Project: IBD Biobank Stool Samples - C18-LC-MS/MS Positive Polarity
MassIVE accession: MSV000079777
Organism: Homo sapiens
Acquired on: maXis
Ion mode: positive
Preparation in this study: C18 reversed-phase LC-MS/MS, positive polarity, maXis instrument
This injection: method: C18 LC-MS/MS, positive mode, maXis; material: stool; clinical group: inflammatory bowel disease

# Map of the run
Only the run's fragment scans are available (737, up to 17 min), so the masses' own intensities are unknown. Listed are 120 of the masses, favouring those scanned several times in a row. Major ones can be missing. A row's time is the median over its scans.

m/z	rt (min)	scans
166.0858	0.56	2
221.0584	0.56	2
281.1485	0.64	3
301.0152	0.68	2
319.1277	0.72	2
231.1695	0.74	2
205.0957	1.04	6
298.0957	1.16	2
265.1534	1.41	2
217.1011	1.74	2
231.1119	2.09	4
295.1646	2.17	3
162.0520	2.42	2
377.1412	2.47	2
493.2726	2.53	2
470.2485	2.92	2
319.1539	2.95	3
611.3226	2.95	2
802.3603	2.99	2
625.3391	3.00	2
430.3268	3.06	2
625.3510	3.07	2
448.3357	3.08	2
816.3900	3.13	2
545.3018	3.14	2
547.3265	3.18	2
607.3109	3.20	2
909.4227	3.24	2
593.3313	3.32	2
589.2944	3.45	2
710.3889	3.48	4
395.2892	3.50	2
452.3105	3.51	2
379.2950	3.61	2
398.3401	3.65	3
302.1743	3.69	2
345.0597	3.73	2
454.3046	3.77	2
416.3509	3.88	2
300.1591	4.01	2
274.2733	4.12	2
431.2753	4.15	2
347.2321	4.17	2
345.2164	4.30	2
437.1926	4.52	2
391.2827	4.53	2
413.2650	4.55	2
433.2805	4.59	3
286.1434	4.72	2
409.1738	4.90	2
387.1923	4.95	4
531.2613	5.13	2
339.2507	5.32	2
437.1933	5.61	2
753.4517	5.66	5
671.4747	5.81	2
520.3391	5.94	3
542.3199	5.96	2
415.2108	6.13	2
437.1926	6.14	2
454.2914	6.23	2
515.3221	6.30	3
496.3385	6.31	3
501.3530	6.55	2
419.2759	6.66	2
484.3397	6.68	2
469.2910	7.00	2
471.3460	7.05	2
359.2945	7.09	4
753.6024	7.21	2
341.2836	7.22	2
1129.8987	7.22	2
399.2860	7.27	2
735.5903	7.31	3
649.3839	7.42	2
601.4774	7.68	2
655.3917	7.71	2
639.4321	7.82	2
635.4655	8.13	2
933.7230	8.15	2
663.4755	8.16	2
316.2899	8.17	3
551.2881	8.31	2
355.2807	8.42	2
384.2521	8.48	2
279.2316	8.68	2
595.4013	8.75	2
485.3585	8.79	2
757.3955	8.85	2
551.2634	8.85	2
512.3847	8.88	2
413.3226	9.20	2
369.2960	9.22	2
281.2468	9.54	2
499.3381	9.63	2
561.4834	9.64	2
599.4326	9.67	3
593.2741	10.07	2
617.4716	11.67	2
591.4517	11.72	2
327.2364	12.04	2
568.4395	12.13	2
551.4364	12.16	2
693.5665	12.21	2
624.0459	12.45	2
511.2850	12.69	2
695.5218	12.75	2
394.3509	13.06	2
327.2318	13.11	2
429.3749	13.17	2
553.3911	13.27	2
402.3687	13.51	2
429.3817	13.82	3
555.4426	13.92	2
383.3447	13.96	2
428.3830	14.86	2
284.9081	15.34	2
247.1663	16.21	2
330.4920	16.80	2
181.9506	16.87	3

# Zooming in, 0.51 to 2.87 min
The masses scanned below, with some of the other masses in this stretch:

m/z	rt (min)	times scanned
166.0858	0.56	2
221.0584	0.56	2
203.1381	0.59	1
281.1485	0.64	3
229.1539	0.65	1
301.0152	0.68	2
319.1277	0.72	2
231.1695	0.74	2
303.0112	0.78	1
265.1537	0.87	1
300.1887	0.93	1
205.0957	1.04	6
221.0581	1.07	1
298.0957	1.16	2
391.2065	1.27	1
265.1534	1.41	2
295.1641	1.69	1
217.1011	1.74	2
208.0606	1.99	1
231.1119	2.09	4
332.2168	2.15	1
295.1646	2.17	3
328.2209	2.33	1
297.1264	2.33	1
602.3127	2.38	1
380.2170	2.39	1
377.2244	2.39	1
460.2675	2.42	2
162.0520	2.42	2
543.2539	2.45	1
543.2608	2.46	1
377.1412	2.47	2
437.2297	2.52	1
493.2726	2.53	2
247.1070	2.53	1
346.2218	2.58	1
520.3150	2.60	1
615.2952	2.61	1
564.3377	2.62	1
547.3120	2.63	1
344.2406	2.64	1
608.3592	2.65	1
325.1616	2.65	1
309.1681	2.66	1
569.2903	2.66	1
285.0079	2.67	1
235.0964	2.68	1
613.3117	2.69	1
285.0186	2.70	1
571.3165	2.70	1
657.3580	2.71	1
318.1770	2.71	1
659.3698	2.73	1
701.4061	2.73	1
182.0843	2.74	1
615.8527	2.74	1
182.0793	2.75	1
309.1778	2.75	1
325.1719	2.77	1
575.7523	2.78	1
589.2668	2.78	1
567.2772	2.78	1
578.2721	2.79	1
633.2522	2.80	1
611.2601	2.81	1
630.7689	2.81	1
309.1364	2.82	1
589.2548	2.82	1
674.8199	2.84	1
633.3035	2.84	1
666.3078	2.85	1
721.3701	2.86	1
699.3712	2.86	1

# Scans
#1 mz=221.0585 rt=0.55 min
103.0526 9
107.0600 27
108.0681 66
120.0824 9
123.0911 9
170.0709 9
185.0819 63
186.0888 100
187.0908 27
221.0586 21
Likely formula C10H9ClN4 ([M+H]+, ion C10H10ClN4+).
Assigned peaks:
107.0600 C6H7N2+
108.0681 C6H8N2+•
170.0709 C10H8N3+ (loss of H2ClN)
185.0819 C10H9N4+ (loss of HCl)
186.0888 C10H10N4+•
221.0586 C10H10ClN4+ precursor

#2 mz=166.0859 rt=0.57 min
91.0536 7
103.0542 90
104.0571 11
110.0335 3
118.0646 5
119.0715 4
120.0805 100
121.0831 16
[M+H]+ of C9H11NO2; best candidate, uncertain: Phenylalanine, NC(Cc1ccccc1)C(=O)O.
Assigned peaks:
91.0536 C7H7+ (loss of C2H5NO2)
103.0542 C8H7+ (loss of CH5NO2)
118.0646 C8H8N+ (loss of CH4O2)
120.0805 C8H10N+ (loss of CH2O2)
Candidates for C9H11NO2 [M+H]+, with the chance of each:
Phenylalanine, NC(Cc1ccccc1)C(=O)O, p=66%
other, p=34%

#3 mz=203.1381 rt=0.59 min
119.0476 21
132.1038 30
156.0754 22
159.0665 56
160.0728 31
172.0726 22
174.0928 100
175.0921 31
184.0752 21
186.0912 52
Ion formula probably C9H19N2O3+. This scan alone may not settle the call. Much of the strong signal is not assigned to this ion.

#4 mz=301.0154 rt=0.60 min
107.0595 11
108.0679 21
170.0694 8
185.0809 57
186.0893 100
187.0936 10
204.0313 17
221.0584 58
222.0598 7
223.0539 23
Formula candidates: C10H10ClN4O3S+, score 0.16. Losses from the precursor: SO3 to 221.0584.

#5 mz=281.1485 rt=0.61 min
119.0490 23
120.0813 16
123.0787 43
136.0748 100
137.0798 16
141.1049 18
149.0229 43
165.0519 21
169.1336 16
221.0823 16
Ion formula C14H21N2O4+; adduct and structure open. This scan alone may not settle the call.

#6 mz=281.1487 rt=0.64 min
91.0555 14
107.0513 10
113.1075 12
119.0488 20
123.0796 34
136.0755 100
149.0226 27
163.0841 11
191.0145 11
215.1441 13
Likely formula C14H20N2O4 ([M+H]+, ion C14H21N2O4+). Class: Carboxylic acids and derivatives.
Assigned peaks:
113.1075 C6H13N2+
119.0488 C8H7O+
123.0796 C8H11O+
136.0755 C8H10NO+
149.0226 C8H5O3+

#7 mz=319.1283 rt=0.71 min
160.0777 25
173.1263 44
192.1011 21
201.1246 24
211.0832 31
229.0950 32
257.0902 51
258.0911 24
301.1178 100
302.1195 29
Ion formula probably C16H19N2O5+.

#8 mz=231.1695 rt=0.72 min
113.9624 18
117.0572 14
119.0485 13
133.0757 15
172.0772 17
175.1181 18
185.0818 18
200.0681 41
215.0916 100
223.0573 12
Ion formula probably C11H23N2O3+. The call may need more than this one scan. Much of the strong signal is not assigned to this ion.

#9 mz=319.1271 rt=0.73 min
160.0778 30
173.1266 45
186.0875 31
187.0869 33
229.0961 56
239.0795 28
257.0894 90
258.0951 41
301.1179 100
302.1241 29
Losses from the precursor: H2O to 301.1179, C5H8O4 to 187.0869.

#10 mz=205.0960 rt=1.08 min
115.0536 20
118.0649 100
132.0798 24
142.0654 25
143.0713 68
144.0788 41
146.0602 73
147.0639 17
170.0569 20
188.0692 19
Likely Tryptophan, NC(Cc1c[nH]c2ccccc12)C(=O)O (C11H12N2O2, [M+H]+). Class: Indoles and derivatives.
Assigned peaks:
115.0536 C9H7+ (loss of C2H6N2O2)
118.0649 C8H8N+ (piece *c1c[nH]c2ccccc12)
132.0798 C9H10N+ (piece *Cc1c[nH]c2ccccc12)
142.0654 C10H8N+ (loss of CH5NO2)
146.0602 C9H8NO+ (loss of C2H5NO)
188.0692 C11H10NO2+ (loss of NH3)
Candidates for C11H12N2O2 [M+H]+, with the chance of each:
Tryptophan, NC(Cc1c[nH]c2ccccc12)C(=O)O, p=70%
other, p=30%

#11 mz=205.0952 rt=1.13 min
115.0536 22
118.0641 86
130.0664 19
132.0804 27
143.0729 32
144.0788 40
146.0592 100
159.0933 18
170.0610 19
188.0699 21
[M+H]+ of C11H12N2O2; best candidate, uncertain: Tryptophan, NC(Cc1c[nH]c2ccccc12)C(=O)O. Class: Indoles and derivatives.
Assigned peaks:
115.0536 C9H7+ (loss of C2H6N2O2)
118.0641 C8H8N+ (loss of C3H5NO2)
132.0804 C9H10N+ (loss of C2H3NO2)
143.0729 C10H9N+•
146.0592 C9H8NO+ (loss of C2H5NO)
170.0610 C11H8NO+ (loss of H2O + NH3)
188.0699 C11H10NO2+ (loss of NH3)
Candidates for C11H12N2O2 [M+H]+, with the chance of each:
Tryptophan, NC(Cc1c[nH]c2ccccc12)C(=O)O, p=69%
other, p=31%

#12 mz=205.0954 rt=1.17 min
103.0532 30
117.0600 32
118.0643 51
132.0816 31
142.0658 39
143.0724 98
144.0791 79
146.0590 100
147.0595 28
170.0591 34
[M+H]+ of C11H12N2O2; best candidate, uncertain: Tryptophan, NC(Cc1c[nH]c2ccccc12)C(=O)O.

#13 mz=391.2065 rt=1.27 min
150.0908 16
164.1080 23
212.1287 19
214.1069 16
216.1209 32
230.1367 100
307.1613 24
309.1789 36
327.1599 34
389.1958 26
Likely formula C17H30N2O8 ([M+H]+, ion C17H31N2O8+). This scan alone may not settle the call.
Assigned peaks:
150.0908 C9H12NO+
212.1287 C11H18NO3+
214.1069 C10H16NO4+
216.1209 C10H18NO4+
230.1367 C11H20NO4+
309.1789 C16H25N2O4+
Candidates for C17H30N2O8 [M+H]+, with the chance of each:
CC(C)CC(NCC(=O)C(O)C(O)C(O)CO)C(=O)N1CCCC1C(=O)O (in silico), p=9%
CCC(C)C(NCC(=O)C(O)C(O)C(O)CO)C(=O)N1CCCC1C(=O)O (in silico), p=3%
other, p=88%

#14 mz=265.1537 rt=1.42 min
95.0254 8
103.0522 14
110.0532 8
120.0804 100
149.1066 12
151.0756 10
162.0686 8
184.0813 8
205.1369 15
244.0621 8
[M+H]+ of C14H20N2O3; a weak lead is Phenylalanylvaline, CC(C)C(NC(=O)C(N)Cc1ccccc1)C(=O)O or something close to it.
Assigned peaks:
120.0804 C8H10N+
149.1066 C9H13N2+
151.0756 C9H11O2+

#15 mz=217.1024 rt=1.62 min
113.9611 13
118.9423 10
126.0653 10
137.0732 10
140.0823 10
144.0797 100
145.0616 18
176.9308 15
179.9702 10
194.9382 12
No confident match or formula.

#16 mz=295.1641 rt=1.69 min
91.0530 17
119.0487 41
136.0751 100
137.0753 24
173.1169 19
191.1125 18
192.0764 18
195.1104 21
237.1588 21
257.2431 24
Ion formula probably C15H23N2O4+. Much of the strong signal is not assigned to this ion.

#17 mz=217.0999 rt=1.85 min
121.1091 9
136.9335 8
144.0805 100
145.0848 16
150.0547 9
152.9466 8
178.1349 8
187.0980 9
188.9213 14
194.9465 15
Unknown.

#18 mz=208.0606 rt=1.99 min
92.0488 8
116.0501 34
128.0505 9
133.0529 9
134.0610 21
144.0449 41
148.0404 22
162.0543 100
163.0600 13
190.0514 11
Ion formula probably C10H10NO4+. The call may need more than this one scan.
Assigned peaks:
92.0488 C6H6N+
116.0501 C8H6N+ (loss of C2H4O4)
134.0610 C8H8NO+ (loss of C2H2O3)
144.0449 C9H6NO+ (loss of CH2O2 + H2O)
162.0543 C9H8NO2+ (loss of CH2O2)
Candidates for C10H9NO4 [M+H]+, with the chance of each:
2-(7-hydroxy-2-oxo-1,3-dihydroindol-3-yl)acetic acid, O=C(O)CC1C(=O)Nc2c(O)cccc21, p=7%
2-(6-hydroxy-2-oxo-1,3-dihydroindol-3-yl)acetic acid, O=C(O)CC1C(=O)Nc2cc(O)ccc21, p=3%
other, p=90%

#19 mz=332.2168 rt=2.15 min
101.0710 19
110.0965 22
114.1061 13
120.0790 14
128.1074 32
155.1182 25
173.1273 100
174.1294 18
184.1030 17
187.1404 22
Formula candidates: C15H30N3O5+, score 0.12. Small ions: 155.1182 C8H15N2O+, 128.1074 C7H14NO+, 110.0965 C7H12N+, 101.0710 C4H9N2O+.

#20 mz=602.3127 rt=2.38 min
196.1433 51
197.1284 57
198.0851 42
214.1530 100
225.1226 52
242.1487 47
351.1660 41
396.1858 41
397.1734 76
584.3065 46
Likely formula C25H43N7O10 ([M+H]+, ion C25H44N7O10+). Class: Carboxylic acids and derivatives.
Assigned peaks:
196.1433 C10H18N3O+
197.1284 C10H17N2O2+
225.1226 C11H17N2O3+
242.1487 C11H20N3O3+
584.3065 C25H42N7O9+ (loss of H2O)

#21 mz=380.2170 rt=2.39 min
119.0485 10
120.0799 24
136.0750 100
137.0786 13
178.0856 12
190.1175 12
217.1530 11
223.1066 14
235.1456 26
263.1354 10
[M+H]+ of C19H29N3O5; a weak lead is Tyr-Val-Val, CC(C)C(NC(=O)C(NC(=O)C(N)Cc1ccc(O)cc1)C(C)C)C(=O)O or something close to it.
Assigned peaks:
119.0485 C8H7O+
120.0799 C8H10N+
136.0750 C8H10NO+
178.0856 C10H12NO2+
190.1175 C7H16N3O3+
217.1530 C10H21N2O3+
223.1066 C11H15N2O3+
Candidates for C19H29N3O5 [M+H]+, with the chance of each:
Tyr-Val-Val, CC(C)C(NC(=O)C(NC(=O)C(N)Cc1ccc(O)cc1)C(C)C)C(=O)O, p=34%
Val-tyr-val, CC(C)C(N)C(=O)NC(Cc1ccc(O)cc1)C(=O)NC(C(=O)O)C(C)C, p=5%
other, p=61%

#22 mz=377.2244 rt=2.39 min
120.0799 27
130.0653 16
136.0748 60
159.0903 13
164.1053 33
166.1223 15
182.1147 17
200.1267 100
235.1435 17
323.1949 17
Losses from the precursor: 3 H2O to 323.1949. Small ions: 130.0653 C9H8N+.

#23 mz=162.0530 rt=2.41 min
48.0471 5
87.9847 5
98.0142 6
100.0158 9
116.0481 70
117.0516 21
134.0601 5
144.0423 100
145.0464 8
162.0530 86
Likely formula C7H9NO2 ([M+Na]+, ion C7H9NNaO2+). This scan alone may not settle the call.
Assigned peaks:
100.0158 C5H3NNa+ (loss of C2H6O2)
144.0423 C7H7NNaO+ (loss of H2O)
162.0530 C7H9NNaO2+ precursor
Candidates for C7H9NO2 [M+Na]+, with the chance of each:
Ethyl 1H-pyrrole-2-carboxylate, CCOC(=O)c1ccc[nH]1, p=17%
N-ethyl-2-Furancarboxamide, CCNC(=O)c1ccco1, p=3%
other, p=80%

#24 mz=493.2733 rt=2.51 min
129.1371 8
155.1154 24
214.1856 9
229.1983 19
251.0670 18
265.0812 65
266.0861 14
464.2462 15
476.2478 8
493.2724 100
Losses from the precursor: NH3 to 476.2478.

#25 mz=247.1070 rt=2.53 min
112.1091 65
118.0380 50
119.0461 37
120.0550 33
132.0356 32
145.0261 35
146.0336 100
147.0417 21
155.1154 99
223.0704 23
Ion formula probably C13H15N2O3+. Much of the strong signal is not assigned to this ion.

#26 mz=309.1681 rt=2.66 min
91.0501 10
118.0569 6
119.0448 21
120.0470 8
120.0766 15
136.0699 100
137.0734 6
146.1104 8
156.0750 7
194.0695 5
Ion formula probably C17H25O5+. The call may need more than this one scan. Much of the strong signal is not assigned to this ion.

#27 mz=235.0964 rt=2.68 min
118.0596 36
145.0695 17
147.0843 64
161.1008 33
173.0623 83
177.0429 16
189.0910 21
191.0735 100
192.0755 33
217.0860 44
Ion formula probably C13H15O4+. Much of the strong signal is not assigned to this ion.

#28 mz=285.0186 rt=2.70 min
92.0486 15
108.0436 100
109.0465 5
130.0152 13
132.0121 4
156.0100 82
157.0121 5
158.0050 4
Sulfachloropyridazine, Nc1ccc(S(=O)(=O)Nc2ccc(Cl)nn2)cc1 or a close isomer (C10H9ClN4O2S, [M+H]+). Class: Benzene and substituted derivatives.
Assigned peaks:
92.0486 C6H6N+
108.0436 C6H6NO+
130.0152 C4H5ClN3+
132.0121 C4H6NO2S+
Candidates for C10H9ClN4O2S [M+H]+, with the chance of each:
Sulfachloropyridazine, Nc1ccc(S(=O)(=O)Nc2ccc(Cl)nn2)cc1, p=50%
Sulfaclozine, Nc1ccc(S(=O)(=O)Nc2cncc(Cl)n2)cc1, p=4%
other, p=46%

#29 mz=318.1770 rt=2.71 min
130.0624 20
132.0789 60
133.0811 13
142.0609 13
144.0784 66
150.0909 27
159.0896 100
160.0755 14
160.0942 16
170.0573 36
Not annotated.

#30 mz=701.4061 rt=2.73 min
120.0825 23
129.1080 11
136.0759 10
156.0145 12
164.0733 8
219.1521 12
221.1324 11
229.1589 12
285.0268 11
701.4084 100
Formula candidates: C42H52F3N4O2+, score 0.30.

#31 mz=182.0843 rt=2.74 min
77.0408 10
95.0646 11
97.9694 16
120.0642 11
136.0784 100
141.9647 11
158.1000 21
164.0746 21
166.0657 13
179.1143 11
Likely formula C6H15NO3S ([M+H]+, ion C6H16NO3S+).
Assigned peaks:
77.0408 C3H9S+
120.0642 C4H10NO3+ (loss of C2H6S)
136.0784 C5H14NOS+ (loss of CH2O2)
164.0746 C6H14NO2S+ (loss of H2O)

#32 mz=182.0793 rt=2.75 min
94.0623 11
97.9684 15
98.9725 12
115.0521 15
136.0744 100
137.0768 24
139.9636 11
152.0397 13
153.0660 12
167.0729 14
Ion formula probably C9H12NO3+. The call may need more than this one scan. Much of the strong signal is not assigned to this ion.

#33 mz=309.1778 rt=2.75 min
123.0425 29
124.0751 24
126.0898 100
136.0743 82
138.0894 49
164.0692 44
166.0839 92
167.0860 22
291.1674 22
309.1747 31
Formula candidates: C14H26N2NaO4+, score 0.09. Losses from the precursor: H2O to 291.1674.

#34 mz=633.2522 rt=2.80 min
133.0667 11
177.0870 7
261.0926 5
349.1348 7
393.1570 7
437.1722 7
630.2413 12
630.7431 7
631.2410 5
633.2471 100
No confident match or formula.

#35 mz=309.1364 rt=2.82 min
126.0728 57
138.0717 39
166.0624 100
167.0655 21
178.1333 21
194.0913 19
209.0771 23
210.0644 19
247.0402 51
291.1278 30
Unassigned.

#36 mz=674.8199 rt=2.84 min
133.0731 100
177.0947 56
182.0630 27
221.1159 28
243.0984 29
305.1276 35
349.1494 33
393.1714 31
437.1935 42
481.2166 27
Not annotated.

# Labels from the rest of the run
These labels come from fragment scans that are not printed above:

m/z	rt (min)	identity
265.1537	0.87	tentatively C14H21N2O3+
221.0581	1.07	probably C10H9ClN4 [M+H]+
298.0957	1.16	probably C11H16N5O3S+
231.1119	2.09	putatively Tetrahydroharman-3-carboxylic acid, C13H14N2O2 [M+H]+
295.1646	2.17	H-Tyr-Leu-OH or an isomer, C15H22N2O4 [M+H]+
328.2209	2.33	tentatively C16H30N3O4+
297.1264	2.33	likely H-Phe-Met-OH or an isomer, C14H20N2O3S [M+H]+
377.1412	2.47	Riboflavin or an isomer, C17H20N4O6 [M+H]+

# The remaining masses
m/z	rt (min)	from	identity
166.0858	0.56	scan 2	tentatively Phenylalanine, C9H11NO2 [M+H]+
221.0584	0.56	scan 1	probably C10H9ClN4 [M+H]+
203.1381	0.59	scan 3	tentatively C9H19N2O3+ (the spectrum may be mixed)
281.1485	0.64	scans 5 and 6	probably C14H20N2O4 [M+H]+
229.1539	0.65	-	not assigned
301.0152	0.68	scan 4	not assigned
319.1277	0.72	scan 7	tentatively C16H19N2O5+
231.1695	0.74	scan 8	tentatively C11H23N2O3+ (the spectrum may be mixed)
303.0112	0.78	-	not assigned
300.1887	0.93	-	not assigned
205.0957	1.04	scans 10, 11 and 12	likely Tryptophan, C11H12N2O2 [M+H]+
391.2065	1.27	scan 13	probably C17H30N2O8 [M+H]+
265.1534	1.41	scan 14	tentatively Phenylalanylvaline or an isomer, C14H20N2O3 [M+H]+
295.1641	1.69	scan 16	tentatively C15H23N2O4+ (the spectrum may be mixed)
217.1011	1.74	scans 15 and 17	not assigned
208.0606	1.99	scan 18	tentatively C10H10NO4+
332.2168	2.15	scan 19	not assigned
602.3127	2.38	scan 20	probably C25H43N7O10 [M+H]+
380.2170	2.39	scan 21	tentatively Tyr-Val-Val or an isomer, C19H29N3O5 [M+H]+
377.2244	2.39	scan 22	not assigned
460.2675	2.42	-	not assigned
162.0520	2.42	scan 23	probably C7H9NO2 [M+Na]+
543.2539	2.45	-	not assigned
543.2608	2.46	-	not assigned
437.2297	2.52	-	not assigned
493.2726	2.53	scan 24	not assigned
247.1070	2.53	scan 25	tentatively C13H15N2O3+ (the spectrum may be mixed)
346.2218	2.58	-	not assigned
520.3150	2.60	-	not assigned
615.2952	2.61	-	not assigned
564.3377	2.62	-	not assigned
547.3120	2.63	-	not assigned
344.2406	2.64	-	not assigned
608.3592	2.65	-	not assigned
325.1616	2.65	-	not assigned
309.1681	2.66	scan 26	tentatively C17H25O5+ (the spectrum may be mixed)
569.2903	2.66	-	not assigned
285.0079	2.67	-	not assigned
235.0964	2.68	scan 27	tentatively C13H15O4+ (the spectrum may be mixed)
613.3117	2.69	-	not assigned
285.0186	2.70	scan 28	Sulfachloropyridazine or an isomer, C10H9ClN4O2S [M+H]+, often an added standard
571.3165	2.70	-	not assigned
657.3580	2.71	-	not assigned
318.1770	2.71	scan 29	not assigned
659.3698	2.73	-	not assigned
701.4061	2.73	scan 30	not assigned
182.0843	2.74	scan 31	probably C6H15NO3S [M+H]+
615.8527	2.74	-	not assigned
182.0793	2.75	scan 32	tentatively C9H12NO3+ (the spectrum may be mixed)
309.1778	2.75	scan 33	not assigned
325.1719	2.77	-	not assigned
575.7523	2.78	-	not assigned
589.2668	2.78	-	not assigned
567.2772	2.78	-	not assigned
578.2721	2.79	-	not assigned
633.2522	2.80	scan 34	not assigned
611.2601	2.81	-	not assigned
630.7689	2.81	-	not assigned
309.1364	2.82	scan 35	not assigned
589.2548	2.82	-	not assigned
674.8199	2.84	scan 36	not assigned
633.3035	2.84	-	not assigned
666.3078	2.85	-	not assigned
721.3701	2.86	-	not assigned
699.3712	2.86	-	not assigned